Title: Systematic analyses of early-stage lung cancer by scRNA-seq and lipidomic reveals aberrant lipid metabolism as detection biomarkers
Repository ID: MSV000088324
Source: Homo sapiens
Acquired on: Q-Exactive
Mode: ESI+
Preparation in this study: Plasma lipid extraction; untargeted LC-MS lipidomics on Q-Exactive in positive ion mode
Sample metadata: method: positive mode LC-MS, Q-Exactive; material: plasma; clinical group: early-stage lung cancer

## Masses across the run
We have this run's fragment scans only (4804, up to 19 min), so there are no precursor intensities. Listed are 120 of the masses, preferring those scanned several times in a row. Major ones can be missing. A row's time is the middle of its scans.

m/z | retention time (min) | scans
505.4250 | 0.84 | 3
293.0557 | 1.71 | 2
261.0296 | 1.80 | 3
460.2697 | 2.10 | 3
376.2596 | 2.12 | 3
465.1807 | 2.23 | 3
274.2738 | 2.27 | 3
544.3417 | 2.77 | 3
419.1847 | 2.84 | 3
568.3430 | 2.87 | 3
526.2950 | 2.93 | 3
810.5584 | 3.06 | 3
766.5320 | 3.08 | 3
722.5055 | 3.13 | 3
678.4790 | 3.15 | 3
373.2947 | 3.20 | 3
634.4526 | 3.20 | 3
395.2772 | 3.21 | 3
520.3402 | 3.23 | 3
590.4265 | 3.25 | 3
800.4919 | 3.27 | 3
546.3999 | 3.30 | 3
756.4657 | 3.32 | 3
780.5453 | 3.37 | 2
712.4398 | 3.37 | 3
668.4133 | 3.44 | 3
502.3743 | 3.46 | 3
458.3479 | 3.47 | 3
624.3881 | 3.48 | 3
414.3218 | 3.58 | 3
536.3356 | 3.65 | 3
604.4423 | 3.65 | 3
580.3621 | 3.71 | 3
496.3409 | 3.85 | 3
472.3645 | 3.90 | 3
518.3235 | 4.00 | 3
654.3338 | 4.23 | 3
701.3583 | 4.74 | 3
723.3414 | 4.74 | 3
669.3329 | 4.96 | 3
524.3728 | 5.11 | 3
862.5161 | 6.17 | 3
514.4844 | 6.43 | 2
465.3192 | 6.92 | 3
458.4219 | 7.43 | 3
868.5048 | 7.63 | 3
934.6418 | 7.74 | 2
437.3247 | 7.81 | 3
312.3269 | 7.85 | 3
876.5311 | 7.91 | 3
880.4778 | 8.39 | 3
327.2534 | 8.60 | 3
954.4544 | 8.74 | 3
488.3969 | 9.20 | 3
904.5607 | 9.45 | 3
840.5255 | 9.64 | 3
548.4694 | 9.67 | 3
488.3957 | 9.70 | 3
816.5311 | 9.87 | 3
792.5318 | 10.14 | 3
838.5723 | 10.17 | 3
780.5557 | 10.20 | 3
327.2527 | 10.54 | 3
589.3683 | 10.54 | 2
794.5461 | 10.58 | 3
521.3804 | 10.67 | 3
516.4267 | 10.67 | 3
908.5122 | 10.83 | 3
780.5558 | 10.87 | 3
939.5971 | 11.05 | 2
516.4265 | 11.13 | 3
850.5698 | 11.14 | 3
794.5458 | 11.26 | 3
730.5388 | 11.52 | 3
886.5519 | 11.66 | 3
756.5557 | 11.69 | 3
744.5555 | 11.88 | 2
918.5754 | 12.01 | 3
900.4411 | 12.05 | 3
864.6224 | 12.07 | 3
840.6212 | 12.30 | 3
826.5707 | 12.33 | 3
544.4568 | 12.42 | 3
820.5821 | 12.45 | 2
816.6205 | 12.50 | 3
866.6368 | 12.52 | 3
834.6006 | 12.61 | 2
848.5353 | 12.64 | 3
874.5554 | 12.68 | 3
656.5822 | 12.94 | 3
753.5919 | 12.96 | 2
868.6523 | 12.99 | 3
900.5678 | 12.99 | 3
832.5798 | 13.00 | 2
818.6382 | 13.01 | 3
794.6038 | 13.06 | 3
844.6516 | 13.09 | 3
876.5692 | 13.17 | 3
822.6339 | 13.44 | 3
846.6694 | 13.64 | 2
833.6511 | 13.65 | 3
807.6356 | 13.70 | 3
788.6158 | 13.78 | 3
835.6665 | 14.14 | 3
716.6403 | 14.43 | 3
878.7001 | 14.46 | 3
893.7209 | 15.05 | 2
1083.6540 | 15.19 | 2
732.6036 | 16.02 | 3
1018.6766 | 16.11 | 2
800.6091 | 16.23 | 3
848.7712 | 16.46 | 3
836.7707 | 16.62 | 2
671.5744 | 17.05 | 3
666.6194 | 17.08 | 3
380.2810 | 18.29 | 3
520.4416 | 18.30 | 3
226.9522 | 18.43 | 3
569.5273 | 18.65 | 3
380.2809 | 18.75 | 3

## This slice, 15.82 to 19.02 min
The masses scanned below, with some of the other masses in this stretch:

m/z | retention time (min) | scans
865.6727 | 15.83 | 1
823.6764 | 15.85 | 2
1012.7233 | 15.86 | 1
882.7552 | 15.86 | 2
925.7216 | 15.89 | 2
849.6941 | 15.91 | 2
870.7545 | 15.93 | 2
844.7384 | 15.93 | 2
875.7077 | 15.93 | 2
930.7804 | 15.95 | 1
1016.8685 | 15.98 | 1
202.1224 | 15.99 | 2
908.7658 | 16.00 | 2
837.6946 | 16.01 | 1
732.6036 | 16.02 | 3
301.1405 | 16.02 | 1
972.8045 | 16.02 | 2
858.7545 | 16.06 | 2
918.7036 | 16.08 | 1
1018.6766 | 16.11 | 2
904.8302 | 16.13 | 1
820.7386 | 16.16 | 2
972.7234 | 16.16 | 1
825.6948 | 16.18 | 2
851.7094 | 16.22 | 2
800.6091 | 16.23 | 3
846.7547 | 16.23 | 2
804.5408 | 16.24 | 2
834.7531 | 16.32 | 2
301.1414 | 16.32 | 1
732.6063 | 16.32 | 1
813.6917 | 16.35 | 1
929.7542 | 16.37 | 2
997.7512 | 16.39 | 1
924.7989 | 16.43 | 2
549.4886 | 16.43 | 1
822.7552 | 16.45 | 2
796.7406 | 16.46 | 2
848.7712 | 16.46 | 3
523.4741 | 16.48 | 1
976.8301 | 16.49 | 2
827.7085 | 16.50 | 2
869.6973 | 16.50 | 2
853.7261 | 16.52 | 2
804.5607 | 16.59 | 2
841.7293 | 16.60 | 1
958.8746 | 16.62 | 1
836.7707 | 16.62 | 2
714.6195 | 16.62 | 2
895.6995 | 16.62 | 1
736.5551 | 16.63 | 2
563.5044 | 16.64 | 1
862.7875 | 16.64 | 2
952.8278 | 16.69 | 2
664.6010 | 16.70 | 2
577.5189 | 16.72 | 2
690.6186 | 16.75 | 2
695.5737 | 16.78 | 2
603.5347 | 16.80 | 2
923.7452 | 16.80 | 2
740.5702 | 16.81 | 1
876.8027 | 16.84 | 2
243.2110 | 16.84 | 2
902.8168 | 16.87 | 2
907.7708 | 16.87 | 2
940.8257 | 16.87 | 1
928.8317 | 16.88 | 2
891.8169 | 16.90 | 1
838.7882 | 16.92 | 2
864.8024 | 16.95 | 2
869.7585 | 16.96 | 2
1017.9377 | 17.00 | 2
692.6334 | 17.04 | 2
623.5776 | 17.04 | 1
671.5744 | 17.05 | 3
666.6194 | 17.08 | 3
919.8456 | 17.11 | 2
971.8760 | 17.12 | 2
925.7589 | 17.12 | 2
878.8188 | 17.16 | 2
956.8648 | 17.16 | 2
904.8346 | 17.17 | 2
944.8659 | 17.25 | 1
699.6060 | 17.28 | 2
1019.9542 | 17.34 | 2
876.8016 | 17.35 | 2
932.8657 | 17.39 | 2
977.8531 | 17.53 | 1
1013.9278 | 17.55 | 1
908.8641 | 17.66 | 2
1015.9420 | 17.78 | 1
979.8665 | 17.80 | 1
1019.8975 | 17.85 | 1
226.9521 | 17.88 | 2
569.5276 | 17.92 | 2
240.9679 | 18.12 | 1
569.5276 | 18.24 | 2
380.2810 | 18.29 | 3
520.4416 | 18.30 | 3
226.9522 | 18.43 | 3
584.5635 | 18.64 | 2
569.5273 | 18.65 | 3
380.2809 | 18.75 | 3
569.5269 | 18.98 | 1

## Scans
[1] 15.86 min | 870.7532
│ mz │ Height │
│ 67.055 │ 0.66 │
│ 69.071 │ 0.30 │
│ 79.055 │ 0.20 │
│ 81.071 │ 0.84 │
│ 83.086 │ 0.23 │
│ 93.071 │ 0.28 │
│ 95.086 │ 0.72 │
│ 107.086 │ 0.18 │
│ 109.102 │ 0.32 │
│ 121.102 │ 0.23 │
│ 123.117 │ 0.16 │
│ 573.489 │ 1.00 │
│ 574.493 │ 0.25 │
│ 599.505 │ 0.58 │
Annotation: Lipid: TG 52:5 (C55H96O6, [M+NH4]+).
Peak assignments: 67.055 = C5H7+; 69.071 = C5H9+; 79.055 = C6H7+; 81.071 = C6H9+; 83.086 = C6H11+; 93.071 = C7H9+; 95.086 = C7H11+; 107.086 = C8H11+; 109.102 = C8H13+; 121.102 = C9H13+; 123.117 = C9H15+; 573.489 = C37H65O4+; 599.505 = C39H67O4+

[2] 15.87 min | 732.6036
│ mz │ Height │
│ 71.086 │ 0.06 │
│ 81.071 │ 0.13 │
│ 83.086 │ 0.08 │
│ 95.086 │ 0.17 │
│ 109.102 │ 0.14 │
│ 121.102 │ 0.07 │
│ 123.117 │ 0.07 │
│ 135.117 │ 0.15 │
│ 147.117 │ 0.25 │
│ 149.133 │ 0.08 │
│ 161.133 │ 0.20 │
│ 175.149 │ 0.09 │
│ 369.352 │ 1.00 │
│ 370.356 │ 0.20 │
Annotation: Small ions: 161.133 C12H17+, 149.133 C11H17+, 147.117 C11H15+, 135.117 C10H15+, 123.117 C9H15+, 121.102 C9H13+, 109.102 C8H13+, 95.086 C7H11+, 83.086 C6H11+, 81.071 C6H9+, 71.086 C5H11+. Tentative formulas, best first: C41H82NO9+ 0.23.

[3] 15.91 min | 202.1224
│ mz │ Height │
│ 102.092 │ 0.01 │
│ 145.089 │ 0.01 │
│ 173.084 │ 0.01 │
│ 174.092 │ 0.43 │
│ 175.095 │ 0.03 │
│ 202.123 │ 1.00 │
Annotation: [M+H]+ of C13H15NO; best candidate, uncertain: 6-ethoxy-2,4-dimethylquinoline, CCOc1ccc2nc(C)cc(C)c2c1.
Peak assignments: 174.092 = C11H12NO+ loss of C2H4; 202.123 = C13H16NO+ (precursor)
Chance of each structure for C13H15NO [M+H]+: 66% 6-ethoxy-2,4-dimethylquinoline, CCOc1ccc2nc(C)cc(C)c2c1; 34% none of these

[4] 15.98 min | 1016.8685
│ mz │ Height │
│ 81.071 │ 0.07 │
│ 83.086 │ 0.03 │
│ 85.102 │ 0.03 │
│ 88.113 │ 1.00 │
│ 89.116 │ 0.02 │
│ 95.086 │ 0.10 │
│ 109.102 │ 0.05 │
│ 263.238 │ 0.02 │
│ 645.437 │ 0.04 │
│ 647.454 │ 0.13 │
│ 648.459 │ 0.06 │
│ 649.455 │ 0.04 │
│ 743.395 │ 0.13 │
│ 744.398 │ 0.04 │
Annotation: Small ions: 109.102 C8H13+, 95.086 C7H11+, 88.113 C5H14N+, 81.071 C6H9+.

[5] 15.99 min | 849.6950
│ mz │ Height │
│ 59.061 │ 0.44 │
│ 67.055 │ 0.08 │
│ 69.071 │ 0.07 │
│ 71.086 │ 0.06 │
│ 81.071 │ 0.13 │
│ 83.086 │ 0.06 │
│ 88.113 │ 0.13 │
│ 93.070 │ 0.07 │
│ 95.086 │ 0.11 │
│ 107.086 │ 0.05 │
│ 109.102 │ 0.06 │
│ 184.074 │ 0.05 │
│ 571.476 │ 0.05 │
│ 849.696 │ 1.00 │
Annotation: The ion is C53H94NaO6+. Likely class: Glycerolipids.
Peak assignments: 67.055 = C5H7+; 69.071 = C5H9+; 71.086 = C5H11+; 81.071 = C6H9+; 83.086 = C6H11+; 93.070 = C7H9+; 95.086 = C7H11+; 107.086 = C8H11+; 109.102 = C8H13+; 849.696 = C53H94NaO6+ (precursor)

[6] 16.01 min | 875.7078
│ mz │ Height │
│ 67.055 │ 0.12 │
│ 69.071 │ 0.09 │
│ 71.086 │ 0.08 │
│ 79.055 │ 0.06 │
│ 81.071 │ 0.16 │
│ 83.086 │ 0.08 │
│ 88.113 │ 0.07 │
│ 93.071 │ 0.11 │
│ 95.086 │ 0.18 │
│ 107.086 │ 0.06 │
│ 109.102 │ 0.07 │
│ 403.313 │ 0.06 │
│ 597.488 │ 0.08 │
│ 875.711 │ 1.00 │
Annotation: Comes out with scan 1, and the two masses fit one molecule, C55H96O6, as [M+NH4]+ there and [M+Na]+ here. The ion is then C55H96NaO6+.
Peak assignments: 67.055 = C5H7+; 69.071 = C5H9+; 71.086 = C5H11+; 79.055 = C6H7+; 81.071 = C6H9+; 83.086 = C6H11+; 93.071 = C7H9+; 95.086 = C7H11+; 107.086 = C8H11+; 109.102 = C8H13+; 875.711 = C55H96NaO6+ (precursor)

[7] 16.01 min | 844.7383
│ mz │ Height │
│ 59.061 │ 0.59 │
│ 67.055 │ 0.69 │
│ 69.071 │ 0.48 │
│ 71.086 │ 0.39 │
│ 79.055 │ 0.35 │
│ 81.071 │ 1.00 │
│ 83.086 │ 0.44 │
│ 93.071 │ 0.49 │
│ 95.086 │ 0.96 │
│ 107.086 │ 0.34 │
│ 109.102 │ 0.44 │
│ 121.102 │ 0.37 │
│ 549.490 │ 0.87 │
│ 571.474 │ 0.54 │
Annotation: Level 3: TG 50:4 | C53H94O6 | [M+NH4]+.
Peak assignments: 67.055 = C5H7+; 69.071 = C5H9+; 71.086 = C5H11+; 79.055 = C6H7+; 81.071 = C6H9+; 83.086 = C6H11+; 93.071 = C7H9+; 95.086 = C7H11+; 107.086 = C8H11+; 109.102 = C8H13+; 121.102 = C9H13+; 549.490 = C35H65O4+; 571.474 = C37H63O4+

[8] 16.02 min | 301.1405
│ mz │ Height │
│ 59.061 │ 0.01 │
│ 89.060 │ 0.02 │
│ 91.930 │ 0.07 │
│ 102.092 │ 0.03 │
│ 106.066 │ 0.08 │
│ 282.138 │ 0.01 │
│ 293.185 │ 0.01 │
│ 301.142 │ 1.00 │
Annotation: Best ion formula, uncertain: C16H22NaO4+. This scan alone may not settle the call.

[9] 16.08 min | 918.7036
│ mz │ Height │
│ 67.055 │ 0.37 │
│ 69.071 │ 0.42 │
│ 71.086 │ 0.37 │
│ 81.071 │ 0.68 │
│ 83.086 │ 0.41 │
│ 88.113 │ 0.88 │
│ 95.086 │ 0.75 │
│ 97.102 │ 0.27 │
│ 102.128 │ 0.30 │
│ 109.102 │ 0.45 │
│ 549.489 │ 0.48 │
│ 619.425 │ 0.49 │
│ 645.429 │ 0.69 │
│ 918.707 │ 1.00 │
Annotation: Small ions: 109.102 C8H13+, 102.128 C6H16N+, 97.102 C7H13+, 95.086 C7H11+, 88.113 C5H14N+, 83.086 C6H11+, 81.071 C6H9+, 71.086 C5H11+, 69.071 C5H9+, 67.055 C5H7+.

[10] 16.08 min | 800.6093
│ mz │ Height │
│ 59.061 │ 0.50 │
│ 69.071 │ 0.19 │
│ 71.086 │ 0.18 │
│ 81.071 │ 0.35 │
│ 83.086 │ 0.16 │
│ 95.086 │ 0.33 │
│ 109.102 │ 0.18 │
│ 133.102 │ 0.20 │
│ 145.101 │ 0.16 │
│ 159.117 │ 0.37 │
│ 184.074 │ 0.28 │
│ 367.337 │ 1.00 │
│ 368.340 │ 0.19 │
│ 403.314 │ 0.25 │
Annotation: Small ions: 159.117 C12H15+, 133.102 C10H13+, 109.102 C8H13+, 95.086 C7H11+, 83.086 C6H11+, 81.071 C6H9+, 71.086 C5H11+, 69.071 C5H9+, 59.061 C2H7N2+.

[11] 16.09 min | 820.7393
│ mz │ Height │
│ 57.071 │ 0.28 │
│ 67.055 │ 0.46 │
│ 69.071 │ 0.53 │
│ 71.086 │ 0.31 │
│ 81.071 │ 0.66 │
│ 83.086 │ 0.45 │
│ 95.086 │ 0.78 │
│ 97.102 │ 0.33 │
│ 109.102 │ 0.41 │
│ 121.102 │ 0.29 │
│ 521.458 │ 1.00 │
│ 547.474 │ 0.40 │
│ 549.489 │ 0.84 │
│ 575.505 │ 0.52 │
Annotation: Level 3: TG 48:2 | C51H94O6 | [M+NH4]+.
Peak assignments: 57.071 = C4H9+; 67.055 = C5H7+; 69.071 = C5H9+; 71.086 = C5H11+; 81.071 = C6H9+; 83.086 = C6H11+; 95.086 = C7H11+; 97.102 = C7H13+; 109.102 = C8H13+; 121.102 = C9H13+; 521.458 = C33H61O4+; 547.474 = C35H63O4+; 549.489 = C35H65O4+; 575.505 = C37H67O4+

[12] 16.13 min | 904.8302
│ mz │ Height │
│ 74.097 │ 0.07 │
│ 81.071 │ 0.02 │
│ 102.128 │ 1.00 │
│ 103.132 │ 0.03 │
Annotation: Best ion formula, uncertain: C57H110NO6+.

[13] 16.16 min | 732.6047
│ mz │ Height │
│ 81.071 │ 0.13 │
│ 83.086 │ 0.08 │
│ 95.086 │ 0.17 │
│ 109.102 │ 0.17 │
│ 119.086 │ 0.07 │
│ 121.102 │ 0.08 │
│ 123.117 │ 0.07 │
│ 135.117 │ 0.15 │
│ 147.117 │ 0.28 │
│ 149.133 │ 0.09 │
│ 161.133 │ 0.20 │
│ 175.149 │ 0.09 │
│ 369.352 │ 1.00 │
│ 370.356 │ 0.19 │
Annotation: Small ions: 161.133 C12H17+, 149.133 C11H17+, 147.117 C11H15+, 135.117 C10H15+, 123.117 C9H15+, 121.102 C9H13+, 119.086 C9H11+, 109.102 C8H13+, 95.086 C7H11+, 83.086 C6H11+, 81.071 C6H9+.

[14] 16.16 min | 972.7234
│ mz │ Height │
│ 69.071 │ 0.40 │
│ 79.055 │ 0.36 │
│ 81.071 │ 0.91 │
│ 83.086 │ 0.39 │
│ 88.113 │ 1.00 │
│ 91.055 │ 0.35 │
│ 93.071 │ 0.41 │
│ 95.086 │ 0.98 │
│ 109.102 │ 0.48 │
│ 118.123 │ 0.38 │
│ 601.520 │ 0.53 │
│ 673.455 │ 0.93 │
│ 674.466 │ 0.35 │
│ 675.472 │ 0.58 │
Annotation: Small ions: 118.123 C6H16NO+, 109.102 C8H13+, 95.086 C7H11+, 93.071 C7H9+, 91.055 C7H7+, 88.113 C5H14N+, 83.086 C6H11+, 81.071 C6H9+, 79.055 C6H7+, 69.071 C5H9+.

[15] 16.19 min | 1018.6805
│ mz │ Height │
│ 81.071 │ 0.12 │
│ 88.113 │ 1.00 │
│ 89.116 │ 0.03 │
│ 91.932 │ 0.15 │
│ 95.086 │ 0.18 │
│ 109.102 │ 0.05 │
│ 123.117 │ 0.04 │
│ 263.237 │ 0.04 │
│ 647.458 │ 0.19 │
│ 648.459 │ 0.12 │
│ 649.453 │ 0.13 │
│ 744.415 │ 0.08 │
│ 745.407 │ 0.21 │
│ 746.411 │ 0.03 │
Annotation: Small ions: 95.086 C7H11+, 88.113 C5H14N+, 81.071 C6H9+.

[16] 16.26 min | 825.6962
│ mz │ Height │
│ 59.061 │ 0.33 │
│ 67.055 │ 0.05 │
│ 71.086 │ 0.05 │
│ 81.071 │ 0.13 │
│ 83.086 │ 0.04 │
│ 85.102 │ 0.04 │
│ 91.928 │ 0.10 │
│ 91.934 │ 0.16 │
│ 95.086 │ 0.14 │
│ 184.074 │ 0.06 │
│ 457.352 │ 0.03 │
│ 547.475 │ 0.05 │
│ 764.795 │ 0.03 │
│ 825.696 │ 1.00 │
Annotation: Appears at about the same time as scan 11, and the two masses fit one molecule, C51H94O6, as [M+NH4]+ there and [M+Na]+ here. That would make the ion C51H94NaO6+.

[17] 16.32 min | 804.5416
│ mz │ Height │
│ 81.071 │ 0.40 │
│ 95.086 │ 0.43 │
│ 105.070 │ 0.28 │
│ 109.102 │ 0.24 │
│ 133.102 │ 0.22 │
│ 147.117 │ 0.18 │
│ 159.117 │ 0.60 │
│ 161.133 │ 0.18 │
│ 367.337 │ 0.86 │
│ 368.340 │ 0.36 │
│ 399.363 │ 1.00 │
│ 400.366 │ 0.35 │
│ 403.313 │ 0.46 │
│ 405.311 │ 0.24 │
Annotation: Small ions: 161.133 C12H17+, 159.117 C12H15+, 147.117 C11H15+, 133.102 C10H13+, 109.102 C8H13+, 105.070 C8H9+, 95.086 C7H11+, 81.071 C6H9+.

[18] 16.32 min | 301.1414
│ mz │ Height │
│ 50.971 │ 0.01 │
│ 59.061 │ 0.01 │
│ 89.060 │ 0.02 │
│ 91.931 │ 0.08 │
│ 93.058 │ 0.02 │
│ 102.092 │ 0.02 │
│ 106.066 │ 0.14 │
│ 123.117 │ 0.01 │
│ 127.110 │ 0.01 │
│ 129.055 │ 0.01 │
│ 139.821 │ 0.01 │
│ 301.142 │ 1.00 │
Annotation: Small ions: 123.117 C9H15+, 106.066 C7H8N+, 89.060 C4H9O2+, 59.061 C2H7N2+.

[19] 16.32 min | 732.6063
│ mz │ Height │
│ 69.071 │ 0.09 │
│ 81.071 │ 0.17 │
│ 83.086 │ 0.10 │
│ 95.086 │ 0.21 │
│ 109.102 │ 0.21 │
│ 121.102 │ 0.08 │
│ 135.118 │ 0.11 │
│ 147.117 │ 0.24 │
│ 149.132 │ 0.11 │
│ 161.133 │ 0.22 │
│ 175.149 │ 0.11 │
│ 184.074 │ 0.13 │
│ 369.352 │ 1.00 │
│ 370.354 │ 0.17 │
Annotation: Small ions: 147.117 C11H15+, 135.118 C10H15+, 121.102 C9H13+, 109.102 C8H13+, 95.086 C7H11+, 83.086 C6H11+, 81.071 C6H9+, 69.071 C5H9+.

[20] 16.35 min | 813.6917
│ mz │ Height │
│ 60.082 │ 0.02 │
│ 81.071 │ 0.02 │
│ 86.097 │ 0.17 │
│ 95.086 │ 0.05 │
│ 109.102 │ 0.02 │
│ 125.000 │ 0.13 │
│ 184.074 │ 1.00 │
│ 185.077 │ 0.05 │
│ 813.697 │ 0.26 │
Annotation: Best ion formula, uncertain: C47H94N2O6P+. This scan alone may not settle the call.
Peak assignments: 86.097 = C5H12N+; 95.086 = C7H11+; 125.000 = C2H6O4P+; 184.074 = C5H15NO4P+; 813.697 = C47H94N2O6P+ (precursor)

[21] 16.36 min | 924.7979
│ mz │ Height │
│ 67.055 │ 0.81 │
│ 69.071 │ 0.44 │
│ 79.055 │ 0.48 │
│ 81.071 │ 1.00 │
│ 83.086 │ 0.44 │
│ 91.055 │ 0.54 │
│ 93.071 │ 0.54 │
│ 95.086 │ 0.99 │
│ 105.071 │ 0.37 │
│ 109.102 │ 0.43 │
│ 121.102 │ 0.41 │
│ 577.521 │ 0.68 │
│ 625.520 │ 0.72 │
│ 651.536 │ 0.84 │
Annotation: Level 3: TG 56:6 | C59H102O6 | [M+NH4]+.
Peak assignments: 67.055 = C5H7+; 69.071 = C5H9+; 79.055 = C6H7+; 81.071 = C6H9+; 83.086 = C6H11+; 91.055 = C7H7+; 93.071 = C7H9+; 95.086 = C7H11+; 105.071 = C8H9+; 109.102 = C8H13+; 121.102 = C9H13+; 577.521 = C37H69O4+; 625.520 = C41H69O4+; 651.536 = C43H71O4+

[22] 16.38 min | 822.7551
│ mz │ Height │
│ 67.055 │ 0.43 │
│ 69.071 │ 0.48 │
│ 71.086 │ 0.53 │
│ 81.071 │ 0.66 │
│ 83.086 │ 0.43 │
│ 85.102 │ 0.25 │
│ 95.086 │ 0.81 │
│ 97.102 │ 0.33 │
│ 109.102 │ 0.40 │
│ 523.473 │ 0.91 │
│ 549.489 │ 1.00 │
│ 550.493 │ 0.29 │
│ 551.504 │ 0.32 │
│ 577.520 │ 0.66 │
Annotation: triacylglycerol; TG 48:1; C51H96O6; [M+NH4]+.
Peak assignments: 67.055 = C5H7+; 69.071 = C5H9+; 71.086 = C5H11+; 81.071 = C6H9+; 83.086 = C6H11+; 85.102 = C6H13+; 95.086 = C7H11+; 97.102 = C7H13+; 109.102 = C8H13+; 523.473 = C33H63O4+; 549.489 = C35H65O4+; 551.504 = C35H67O4+; 577.520 = C37H69O4+

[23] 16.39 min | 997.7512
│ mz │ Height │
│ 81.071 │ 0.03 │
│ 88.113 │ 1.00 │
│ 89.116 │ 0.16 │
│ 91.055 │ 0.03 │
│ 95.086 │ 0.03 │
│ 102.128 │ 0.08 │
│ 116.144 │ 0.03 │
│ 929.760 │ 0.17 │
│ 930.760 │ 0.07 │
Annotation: Small ions: 102.128 C6H16N+, 88.113 C5H14N+.

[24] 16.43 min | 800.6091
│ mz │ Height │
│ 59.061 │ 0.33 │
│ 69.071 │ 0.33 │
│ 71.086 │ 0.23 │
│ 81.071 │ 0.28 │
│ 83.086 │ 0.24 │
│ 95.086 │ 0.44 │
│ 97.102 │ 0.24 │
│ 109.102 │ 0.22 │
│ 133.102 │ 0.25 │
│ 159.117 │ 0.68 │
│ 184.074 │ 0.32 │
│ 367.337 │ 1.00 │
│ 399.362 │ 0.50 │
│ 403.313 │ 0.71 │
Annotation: Small ions: 159.117 C12H15+, 133.102 C10H13+, 109.102 C8H13+, 97.102 C7H13+, 95.086 C7H11+, 83.086 C6H11+, 81.071 C6H9+, 71.086 C5H11+, 69.071 C5H9+, 59.061 C2H7N2+.

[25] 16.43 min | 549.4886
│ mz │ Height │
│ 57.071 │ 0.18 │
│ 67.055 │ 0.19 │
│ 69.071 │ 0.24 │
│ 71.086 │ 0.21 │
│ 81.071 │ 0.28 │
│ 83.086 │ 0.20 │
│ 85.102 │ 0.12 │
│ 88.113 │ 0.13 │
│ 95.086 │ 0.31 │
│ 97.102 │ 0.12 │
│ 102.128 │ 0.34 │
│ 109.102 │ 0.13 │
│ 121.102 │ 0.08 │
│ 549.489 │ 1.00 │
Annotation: The ion is C35H65O4+. Likely class: Glycerolipids. This scan alone may not settle the call.
Peak assignments: 57.071 = C4H9+; 67.055 = C5H7+; 69.071 = C5H9+; 71.086 = C5H11+; 81.071 = C6H9+; 83.086 = C6H11+; 85.102 = C6H13+; 95.086 = C7H11+; 97.102 = C7H13+; 109.102 = C8H13+; 121.102 = C9H13+; 549.489 = C35H65O4+ (precursor)

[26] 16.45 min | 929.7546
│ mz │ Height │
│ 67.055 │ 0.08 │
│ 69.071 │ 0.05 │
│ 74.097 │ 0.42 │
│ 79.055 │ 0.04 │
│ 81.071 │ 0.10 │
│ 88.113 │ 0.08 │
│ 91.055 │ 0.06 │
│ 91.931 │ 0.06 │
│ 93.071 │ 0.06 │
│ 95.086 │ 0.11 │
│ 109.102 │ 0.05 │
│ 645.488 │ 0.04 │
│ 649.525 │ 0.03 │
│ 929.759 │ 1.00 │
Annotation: Elutes with scan 21, and together they fit one molecule, C59H102O6, as [M+NH4]+ there and [M+Na]+ here. So this ion is probably C59H102NaO6+.

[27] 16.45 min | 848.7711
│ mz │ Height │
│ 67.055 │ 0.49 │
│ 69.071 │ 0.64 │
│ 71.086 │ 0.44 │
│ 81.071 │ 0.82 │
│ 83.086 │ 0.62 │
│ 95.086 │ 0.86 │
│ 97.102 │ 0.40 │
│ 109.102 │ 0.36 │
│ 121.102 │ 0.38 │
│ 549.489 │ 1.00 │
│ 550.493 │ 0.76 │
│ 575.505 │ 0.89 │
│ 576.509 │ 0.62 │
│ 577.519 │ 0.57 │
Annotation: [M+NH4]+ of TG 50:2, C53H98O6 (rule-based lipid annotation).
Peak assignments: 67.055 = C5H7+; 69.071 = C5H9+; 71.086 = C5H11+; 81.071 = C6H9+; 83.086 = C6H11+; 95.086 = C7H11+; 97.102 = C7H13+; 109.102 = C8H13+; 121.102 = C9H13+; 549.489 = C35H65O4+; 575.505 = C37H67O4+; 577.519 = C37H69O4+

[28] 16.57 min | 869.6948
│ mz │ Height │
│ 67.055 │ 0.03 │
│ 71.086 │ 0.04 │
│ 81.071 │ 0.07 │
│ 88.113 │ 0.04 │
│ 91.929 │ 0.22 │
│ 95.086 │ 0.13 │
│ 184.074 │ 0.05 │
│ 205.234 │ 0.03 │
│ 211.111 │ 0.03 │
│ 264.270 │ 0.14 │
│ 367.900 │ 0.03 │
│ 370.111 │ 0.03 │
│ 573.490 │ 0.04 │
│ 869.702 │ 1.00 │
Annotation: Comes out with scan 27, and the two masses fit one molecule, C53H98O6, as [M+NH4]+ there and [M+K]+ here. The ion is then C53H98KO6+.

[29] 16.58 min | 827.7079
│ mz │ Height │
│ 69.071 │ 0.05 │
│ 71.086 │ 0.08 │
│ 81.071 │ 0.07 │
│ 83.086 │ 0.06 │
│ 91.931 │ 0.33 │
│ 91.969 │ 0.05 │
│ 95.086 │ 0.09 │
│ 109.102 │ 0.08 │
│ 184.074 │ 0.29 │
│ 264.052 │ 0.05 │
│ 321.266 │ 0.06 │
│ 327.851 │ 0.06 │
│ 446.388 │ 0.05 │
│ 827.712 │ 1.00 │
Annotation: This mass peaks at the same time as that of scan 22, and the two masses fit one molecule, C51H96O6, as [M+NH4]+ there and [M+Na]+ here. From this scan alone: Small ions: 109.102 C8H13+, 95.086 C7H11+, 83.086 C6H11+, 81.071 C6H9+, 71.086 C5H11+, 69.071 C5H9+.

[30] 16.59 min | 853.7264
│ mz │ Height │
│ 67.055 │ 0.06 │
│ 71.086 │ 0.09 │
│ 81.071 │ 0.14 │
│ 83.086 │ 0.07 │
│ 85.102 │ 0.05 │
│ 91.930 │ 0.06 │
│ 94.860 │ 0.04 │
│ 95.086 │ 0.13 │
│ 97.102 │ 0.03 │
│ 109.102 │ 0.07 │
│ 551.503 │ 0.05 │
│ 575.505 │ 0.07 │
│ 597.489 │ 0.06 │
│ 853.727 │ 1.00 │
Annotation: Appears at about the same time as scan 27, and together they fit one molecule, C53H98O6, as [M+NH4]+ there and [M+Na]+ here. So this ion is probably C53H98NaO6+.
Peak assignments: 67.055 = C5H7+; 71.086 = C5H11+; 81.071 = C6H9+; 83.086 = C6H11+; 85.102 = C6H13+; 95.086 = C7H11+; 97.102 = C7H13+; 109.102 = C8H13+; 597.489 = C37H66NaO4+; 853.727 = C53H98NaO6+ (precursor)

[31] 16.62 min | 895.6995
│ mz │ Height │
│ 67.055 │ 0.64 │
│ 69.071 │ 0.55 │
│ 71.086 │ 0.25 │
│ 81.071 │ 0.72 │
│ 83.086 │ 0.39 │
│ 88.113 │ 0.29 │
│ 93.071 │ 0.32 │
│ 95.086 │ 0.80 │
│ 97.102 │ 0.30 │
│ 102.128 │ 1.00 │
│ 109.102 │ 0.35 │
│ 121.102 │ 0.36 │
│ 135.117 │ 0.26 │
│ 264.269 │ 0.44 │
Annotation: Small ions: 135.117 C10H15+, 121.102 C9H13+, 109.102 C8H13+, 102.128 C6H16N+, 97.102 C7H13+, 95.086 C7H11+, 93.071 C7H9+, 88.113 C5H14N+, 83.086 C6H11+, 81.071 C6H9+, 71.086 C5H11+, 69.071 C5H9+, 67.055 C5H7+.

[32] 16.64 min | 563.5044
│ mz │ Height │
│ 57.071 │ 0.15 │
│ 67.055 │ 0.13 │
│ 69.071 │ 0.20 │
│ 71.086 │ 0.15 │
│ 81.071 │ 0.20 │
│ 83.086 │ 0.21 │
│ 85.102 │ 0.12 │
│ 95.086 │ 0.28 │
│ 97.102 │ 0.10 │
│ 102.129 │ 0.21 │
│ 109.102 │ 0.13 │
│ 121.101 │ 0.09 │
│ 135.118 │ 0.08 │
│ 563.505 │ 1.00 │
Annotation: Likely formula C36H68O5 ([M+H-H2O]+, ion C36H67O4+).
Peak assignments: 57.071 = C4H9+; 67.055 = C5H7+; 69.071 = C5H9+; 71.086 = C5H11+; 81.071 = C6H9+; 83.086 = C6H11+; 85.102 = C6H13+; 95.086 = C7H11+; 97.102 = C7H13+; 109.102 = C8H13+; 121.101 = C9H13+; 135.118 = C10H15+; 563.505 = C36H67O4+ (precursor)

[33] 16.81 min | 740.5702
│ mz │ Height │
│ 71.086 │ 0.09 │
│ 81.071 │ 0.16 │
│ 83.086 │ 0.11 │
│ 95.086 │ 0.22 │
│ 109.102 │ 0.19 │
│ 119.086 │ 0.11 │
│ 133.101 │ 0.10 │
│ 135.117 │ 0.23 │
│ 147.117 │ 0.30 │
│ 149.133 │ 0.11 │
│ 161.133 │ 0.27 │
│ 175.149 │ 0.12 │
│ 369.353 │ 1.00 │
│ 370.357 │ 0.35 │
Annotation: Small ions: 149.133 C11H17+, 147.117 C11H15+, 133.101 C10H13+, 119.086 C9H11+, 109.102 C8H13+, 95.086 C7H11+, 83.086 C6H11+, 81.071 C6H9+, 71.086 C5H11+.

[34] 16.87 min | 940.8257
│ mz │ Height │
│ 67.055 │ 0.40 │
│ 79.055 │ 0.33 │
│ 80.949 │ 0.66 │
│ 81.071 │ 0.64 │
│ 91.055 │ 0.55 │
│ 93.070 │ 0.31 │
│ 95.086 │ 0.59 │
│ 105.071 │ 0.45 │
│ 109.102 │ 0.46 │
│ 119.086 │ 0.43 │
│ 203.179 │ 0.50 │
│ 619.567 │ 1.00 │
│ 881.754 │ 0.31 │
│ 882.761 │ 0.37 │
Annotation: Best ion formula, uncertain: C60H110NO6+.
Peak assignments: 67.055 = C5H7+; 79.055 = C6H7+; 81.071 = C6H9+; 91.055 = C7H7+; 93.070 = C7H9+; 95.086 = C7H11+; 105.071 = C8H9+; 109.102 = C8H13+; 119.086 = C9H11+; 203.179 = C15H23+; 619.567 = C40H75O4+; 882.761 = C56H100NO6+ loss of C4H10

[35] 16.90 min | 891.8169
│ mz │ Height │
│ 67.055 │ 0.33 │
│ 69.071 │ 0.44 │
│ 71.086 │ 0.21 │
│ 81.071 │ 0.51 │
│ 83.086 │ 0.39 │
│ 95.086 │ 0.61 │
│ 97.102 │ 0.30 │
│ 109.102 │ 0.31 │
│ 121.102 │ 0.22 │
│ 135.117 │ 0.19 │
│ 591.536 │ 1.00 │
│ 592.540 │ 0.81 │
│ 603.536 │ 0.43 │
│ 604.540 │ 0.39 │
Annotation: Best ion formula, uncertain: C56H108NO6+.

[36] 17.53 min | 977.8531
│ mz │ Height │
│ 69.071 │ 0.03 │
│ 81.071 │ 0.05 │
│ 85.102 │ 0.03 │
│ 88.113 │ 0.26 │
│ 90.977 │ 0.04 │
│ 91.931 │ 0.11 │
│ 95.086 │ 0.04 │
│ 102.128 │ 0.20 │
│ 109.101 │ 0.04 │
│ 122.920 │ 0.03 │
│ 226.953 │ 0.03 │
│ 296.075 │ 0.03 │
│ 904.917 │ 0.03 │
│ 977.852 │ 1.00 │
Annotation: The ion is C62H114NaO6+. Another ion of the same compound would help confirm this.

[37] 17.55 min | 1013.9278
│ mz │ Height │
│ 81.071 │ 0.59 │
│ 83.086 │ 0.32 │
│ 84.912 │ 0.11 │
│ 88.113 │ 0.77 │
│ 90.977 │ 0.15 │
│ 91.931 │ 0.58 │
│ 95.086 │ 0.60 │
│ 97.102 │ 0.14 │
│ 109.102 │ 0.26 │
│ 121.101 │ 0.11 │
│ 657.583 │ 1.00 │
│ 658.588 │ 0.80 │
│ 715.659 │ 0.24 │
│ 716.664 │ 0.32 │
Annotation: Best ion formula, uncertain: C64H121N2O6+. Another ion of the same compound would help confirm this.
Peak assignments: 81.071 = C6H9+; 83.086 = C6H11+; 88.113 = C5H14N+; 95.086 = C7H11+; 97.102 = C7H13+; 109.102 = C8H13+; 121.101 = C9H13+; 716.664 = C46H86NO4+

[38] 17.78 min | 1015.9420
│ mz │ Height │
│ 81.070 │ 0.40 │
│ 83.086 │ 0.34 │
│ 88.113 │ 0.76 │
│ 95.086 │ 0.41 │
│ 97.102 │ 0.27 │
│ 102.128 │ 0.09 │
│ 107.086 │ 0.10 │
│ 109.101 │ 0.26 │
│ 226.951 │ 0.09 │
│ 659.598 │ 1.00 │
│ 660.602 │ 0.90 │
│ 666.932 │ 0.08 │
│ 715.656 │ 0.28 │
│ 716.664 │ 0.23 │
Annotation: The ion is C65H124NO6+. Likely class: Glycerolipids. The selected precursor is its M+1 isotope peak.

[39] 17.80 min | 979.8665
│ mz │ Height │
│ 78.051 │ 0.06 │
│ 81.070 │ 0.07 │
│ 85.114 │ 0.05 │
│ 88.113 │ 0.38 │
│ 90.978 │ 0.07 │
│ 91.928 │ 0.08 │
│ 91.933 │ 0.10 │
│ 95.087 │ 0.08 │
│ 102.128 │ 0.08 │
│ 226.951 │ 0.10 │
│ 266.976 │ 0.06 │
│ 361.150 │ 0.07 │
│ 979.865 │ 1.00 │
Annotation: The ion is C62H116NaO6+. Another ion of the same compound would help confirm this.

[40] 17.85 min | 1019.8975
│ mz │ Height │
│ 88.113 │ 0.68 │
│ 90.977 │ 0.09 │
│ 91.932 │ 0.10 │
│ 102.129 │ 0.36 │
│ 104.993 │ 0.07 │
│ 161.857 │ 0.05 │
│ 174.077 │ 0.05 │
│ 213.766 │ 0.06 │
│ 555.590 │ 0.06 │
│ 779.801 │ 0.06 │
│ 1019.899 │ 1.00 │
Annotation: The ion is C65H120NaO6+. Another ion of the same compound would help confirm this. Some main peaks are unassigned, so the spectrum may be mixed.

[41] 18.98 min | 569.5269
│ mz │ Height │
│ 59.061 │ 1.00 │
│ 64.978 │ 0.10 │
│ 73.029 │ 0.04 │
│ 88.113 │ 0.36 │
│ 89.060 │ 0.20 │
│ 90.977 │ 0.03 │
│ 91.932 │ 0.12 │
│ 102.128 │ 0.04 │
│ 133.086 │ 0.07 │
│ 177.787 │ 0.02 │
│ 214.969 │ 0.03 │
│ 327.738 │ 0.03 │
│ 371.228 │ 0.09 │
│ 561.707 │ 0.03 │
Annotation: Best ion formula, uncertain: C34H69N2O4+. Another ion of the same compound would help confirm this.
Peak assignments: 59.061 = C2H7N2+; 73.029 = C3H5O2+; 88.113 = C5H14N+

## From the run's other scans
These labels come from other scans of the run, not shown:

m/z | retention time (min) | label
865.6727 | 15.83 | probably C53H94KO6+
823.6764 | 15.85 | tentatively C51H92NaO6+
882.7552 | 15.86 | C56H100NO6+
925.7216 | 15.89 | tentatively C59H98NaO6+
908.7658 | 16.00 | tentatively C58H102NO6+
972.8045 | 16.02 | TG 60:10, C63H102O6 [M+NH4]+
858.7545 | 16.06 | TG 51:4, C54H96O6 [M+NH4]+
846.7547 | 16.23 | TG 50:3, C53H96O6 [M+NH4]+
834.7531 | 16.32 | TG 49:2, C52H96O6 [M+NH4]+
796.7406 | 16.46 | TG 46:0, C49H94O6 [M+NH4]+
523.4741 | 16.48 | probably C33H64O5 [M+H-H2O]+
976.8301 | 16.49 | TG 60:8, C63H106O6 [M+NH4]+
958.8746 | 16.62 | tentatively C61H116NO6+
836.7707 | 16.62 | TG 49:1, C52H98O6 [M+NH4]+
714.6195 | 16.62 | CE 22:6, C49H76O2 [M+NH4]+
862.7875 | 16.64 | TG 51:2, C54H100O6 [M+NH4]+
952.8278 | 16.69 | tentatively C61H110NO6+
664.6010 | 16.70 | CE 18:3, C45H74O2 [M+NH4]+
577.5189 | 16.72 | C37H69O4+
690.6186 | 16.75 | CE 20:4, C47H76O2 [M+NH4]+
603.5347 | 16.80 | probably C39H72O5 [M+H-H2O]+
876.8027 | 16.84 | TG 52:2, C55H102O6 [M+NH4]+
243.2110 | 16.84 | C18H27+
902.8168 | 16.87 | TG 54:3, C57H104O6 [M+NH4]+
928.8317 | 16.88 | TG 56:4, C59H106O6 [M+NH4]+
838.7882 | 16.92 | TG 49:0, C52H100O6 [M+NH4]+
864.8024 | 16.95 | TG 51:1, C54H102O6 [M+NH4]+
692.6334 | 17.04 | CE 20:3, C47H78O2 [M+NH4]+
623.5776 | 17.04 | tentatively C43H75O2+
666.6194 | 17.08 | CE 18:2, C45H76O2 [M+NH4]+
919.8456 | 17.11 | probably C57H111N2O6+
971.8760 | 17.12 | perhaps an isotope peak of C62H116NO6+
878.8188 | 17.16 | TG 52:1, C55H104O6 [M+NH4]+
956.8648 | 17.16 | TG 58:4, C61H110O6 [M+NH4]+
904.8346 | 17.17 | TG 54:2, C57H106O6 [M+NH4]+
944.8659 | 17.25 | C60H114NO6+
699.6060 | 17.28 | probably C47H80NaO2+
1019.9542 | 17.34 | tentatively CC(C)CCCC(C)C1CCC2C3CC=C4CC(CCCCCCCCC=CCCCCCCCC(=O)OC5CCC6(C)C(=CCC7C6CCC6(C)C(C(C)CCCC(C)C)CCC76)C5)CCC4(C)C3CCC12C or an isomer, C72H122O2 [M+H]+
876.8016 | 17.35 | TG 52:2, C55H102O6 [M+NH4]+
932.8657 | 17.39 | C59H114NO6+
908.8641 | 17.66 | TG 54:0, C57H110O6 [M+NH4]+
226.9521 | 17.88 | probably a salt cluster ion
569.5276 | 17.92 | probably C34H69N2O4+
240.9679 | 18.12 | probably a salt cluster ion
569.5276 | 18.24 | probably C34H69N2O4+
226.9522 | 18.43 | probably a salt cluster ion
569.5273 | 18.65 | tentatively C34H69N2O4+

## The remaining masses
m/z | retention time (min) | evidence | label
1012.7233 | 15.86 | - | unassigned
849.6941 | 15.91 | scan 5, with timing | probably [M+Na]+ of the molecule that gives 844.7384 (TG 50:4)
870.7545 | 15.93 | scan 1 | TG 52:5, C55H96O6 [M+NH4]+
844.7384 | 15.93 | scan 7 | TG 50:4, C53H94O6 [M+NH4]+
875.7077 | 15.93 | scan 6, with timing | probably [M+Na]+ of the molecule that gives 870.7545 (TG 52:5)
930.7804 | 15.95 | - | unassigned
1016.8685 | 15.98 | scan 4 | unassigned
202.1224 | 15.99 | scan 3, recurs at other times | tentatively 6-ethoxy-2,4-dimethylquinoline, C13H15NO [M+H]+ (perhaps background, or a peak's tail)
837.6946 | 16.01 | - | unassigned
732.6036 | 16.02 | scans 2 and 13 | unassigned
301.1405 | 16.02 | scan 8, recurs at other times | tentatively C16H22NaO4+ (perhaps background, or a peak's tail)
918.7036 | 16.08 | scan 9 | unassigned
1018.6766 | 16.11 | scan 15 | unassigned
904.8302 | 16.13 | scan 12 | tentatively C57H110NO6+
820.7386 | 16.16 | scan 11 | TG 48:2, C51H94O6 [M+NH4]+
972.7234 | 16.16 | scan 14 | unassigned
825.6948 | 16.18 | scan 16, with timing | probably [M+Na]+ of the molecule that gives 820.7386 (TG 48:2)
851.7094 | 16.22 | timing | probably [M+Na]+ of the molecule that gives 846.7547 (TG 50:3)
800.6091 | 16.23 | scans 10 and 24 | unassigned
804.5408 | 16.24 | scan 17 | unassigned
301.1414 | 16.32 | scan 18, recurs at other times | unassigned (perhaps background, or a peak's tail)
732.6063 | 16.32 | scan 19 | unassigned
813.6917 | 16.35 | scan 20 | tentatively C47H94N2O6P+
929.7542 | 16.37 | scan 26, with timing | probably [M+Na]+ of the molecule that gives 924.7989 (TG 56:6)
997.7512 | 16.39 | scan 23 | unassigned
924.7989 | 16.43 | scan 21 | TG 56:6, C59H102O6 [M+NH4]+
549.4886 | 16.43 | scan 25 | probably C35H65O4+
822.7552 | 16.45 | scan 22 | TG 48:1, C51H96O6 [M+NH4]+
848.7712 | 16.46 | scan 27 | TG 50:2, C53H98O6 [M+NH4]+
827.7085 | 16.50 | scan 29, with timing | probably [M+Na]+ of the molecule that gives 822.7552 (TG 48:1)
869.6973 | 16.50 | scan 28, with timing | probably [M+K]+ of the molecule that gives 848.7712 (TG 50:2)
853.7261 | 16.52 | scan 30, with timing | probably [M+Na]+ of the molecule that gives 848.7712 (TG 50:2)
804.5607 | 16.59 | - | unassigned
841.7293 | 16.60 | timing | probably [M+Na]+ of the molecule that gives 836.7707 (TG 49:1)
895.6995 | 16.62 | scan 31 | unassigned
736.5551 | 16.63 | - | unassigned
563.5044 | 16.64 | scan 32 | probably C36H68O5 [M+H-H2O]+
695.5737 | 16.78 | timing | probably [M+Na]+ of the molecule that gives 690.6186 (CE 20:4)
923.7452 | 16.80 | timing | probably [M+K]+ of the molecule that gives 902.8168 (TG 54:3)
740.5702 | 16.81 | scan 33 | unassigned
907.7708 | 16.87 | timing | probably [M+Na]+ of the molecule that gives 902.8168 (TG 54:3)
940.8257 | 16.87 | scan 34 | tentatively C60H110NO6+
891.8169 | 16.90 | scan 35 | perhaps an isotope peak of C56H108NO6+
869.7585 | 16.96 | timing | probably [M+Na]+ of the molecule that gives 864.8024 (TG 51:1)
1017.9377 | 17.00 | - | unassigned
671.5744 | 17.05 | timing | probably [M+Na]+ of the molecule that gives 666.6194 (CE 18:2)
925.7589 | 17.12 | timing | probably [M+K]+ of the molecule that gives 904.8346 (TG 54:2)
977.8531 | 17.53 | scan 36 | probably C62H114NaO6+
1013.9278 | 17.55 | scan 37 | tentatively C64H121N2O6+
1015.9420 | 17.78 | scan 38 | perhaps an isotope peak of C65H124NO6+
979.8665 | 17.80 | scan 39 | probably C62H116NaO6+
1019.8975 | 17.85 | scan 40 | probably C65H120NaO6+ (the spectrum may be mixed)
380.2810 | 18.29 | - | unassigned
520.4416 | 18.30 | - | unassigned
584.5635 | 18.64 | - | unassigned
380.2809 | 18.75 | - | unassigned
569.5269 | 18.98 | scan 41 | tentatively C34H69N2O4+

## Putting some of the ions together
- At 15.93 min, 2 masses probably come from one molecule, TG 52:5 (C55H96O6): 870.7545 [M+NH4]+ and 875.7077 [M+Na]+.
- At 15.93 min, 2 masses probably come from one molecule, TG 50:4 (C53H94O6): 844.7384 [M+NH4]+ and 849.6941 [M+Na]+.
- At 16.16 min, 2 masses probably come from one molecule, TG 48:2 (C51H94O6): 820.7386 [M+NH4]+ and 825.6948 [M+Na]+.
- At 16.23 min, 2 masses probably come from one molecule, TG 50:3 (C53H96O6): 846.7547 [M+NH4]+ and 851.7094 [M+Na]+.
- At 16.43 min, 2 masses probably come from one molecule, TG 56:6 (C59H102O6): 924.7989 [M+NH4]+ and 929.7542 [M+Na]+.
- At 16.45 min, 2 masses probably come from one molecule, TG 48:1 (C51H96O6): 822.7552 [M+NH4]+ and 827.7085 [M+Na]+.
- At 16.46 min, 3 masses probably come from one molecule, TG 50:2 (C53H98O6): 848.7712 [M+NH4]+, 853.7261 [M+Na]+ and 869.6973 [M+K]+.
- At 16.62 min, 2 masses probably come from one molecule, TG 49:1 (C52H98O6): 836.7707 [M+NH4]+ and 841.7293 [M+Na]+.
- At 16.75 min, 2 masses probably come from one molecule, CE 20:4 (C47H76O2): 690.6186 [M+NH4]+ and 695.5737 [M+Na]+.
- At 16.87 min, 3 masses probably come from one molecule, TG 54:3 (C57H104O6): 902.8168 [M+NH4]+, 907.7708 [M+Na]+ and 923.7452 [M+K]+.
- At 16.95 min, 2 masses probably come from one molecule, TG 51:1 (C54H102O6): 864.8024 [M+NH4]+ and 869.7585 [M+Na]+.
- At 17.08 min, 2 masses probably come from one molecule, CE 18:2 (C45H76O2): 666.6194 [M+NH4]+ and 671.5744 [M+Na]+.
- At 17.17 min, 2 masses probably come from one molecule, TG 54:2 (C57H106O6): 904.8346 [M+NH4]+ and 925.7589 [M+K]+.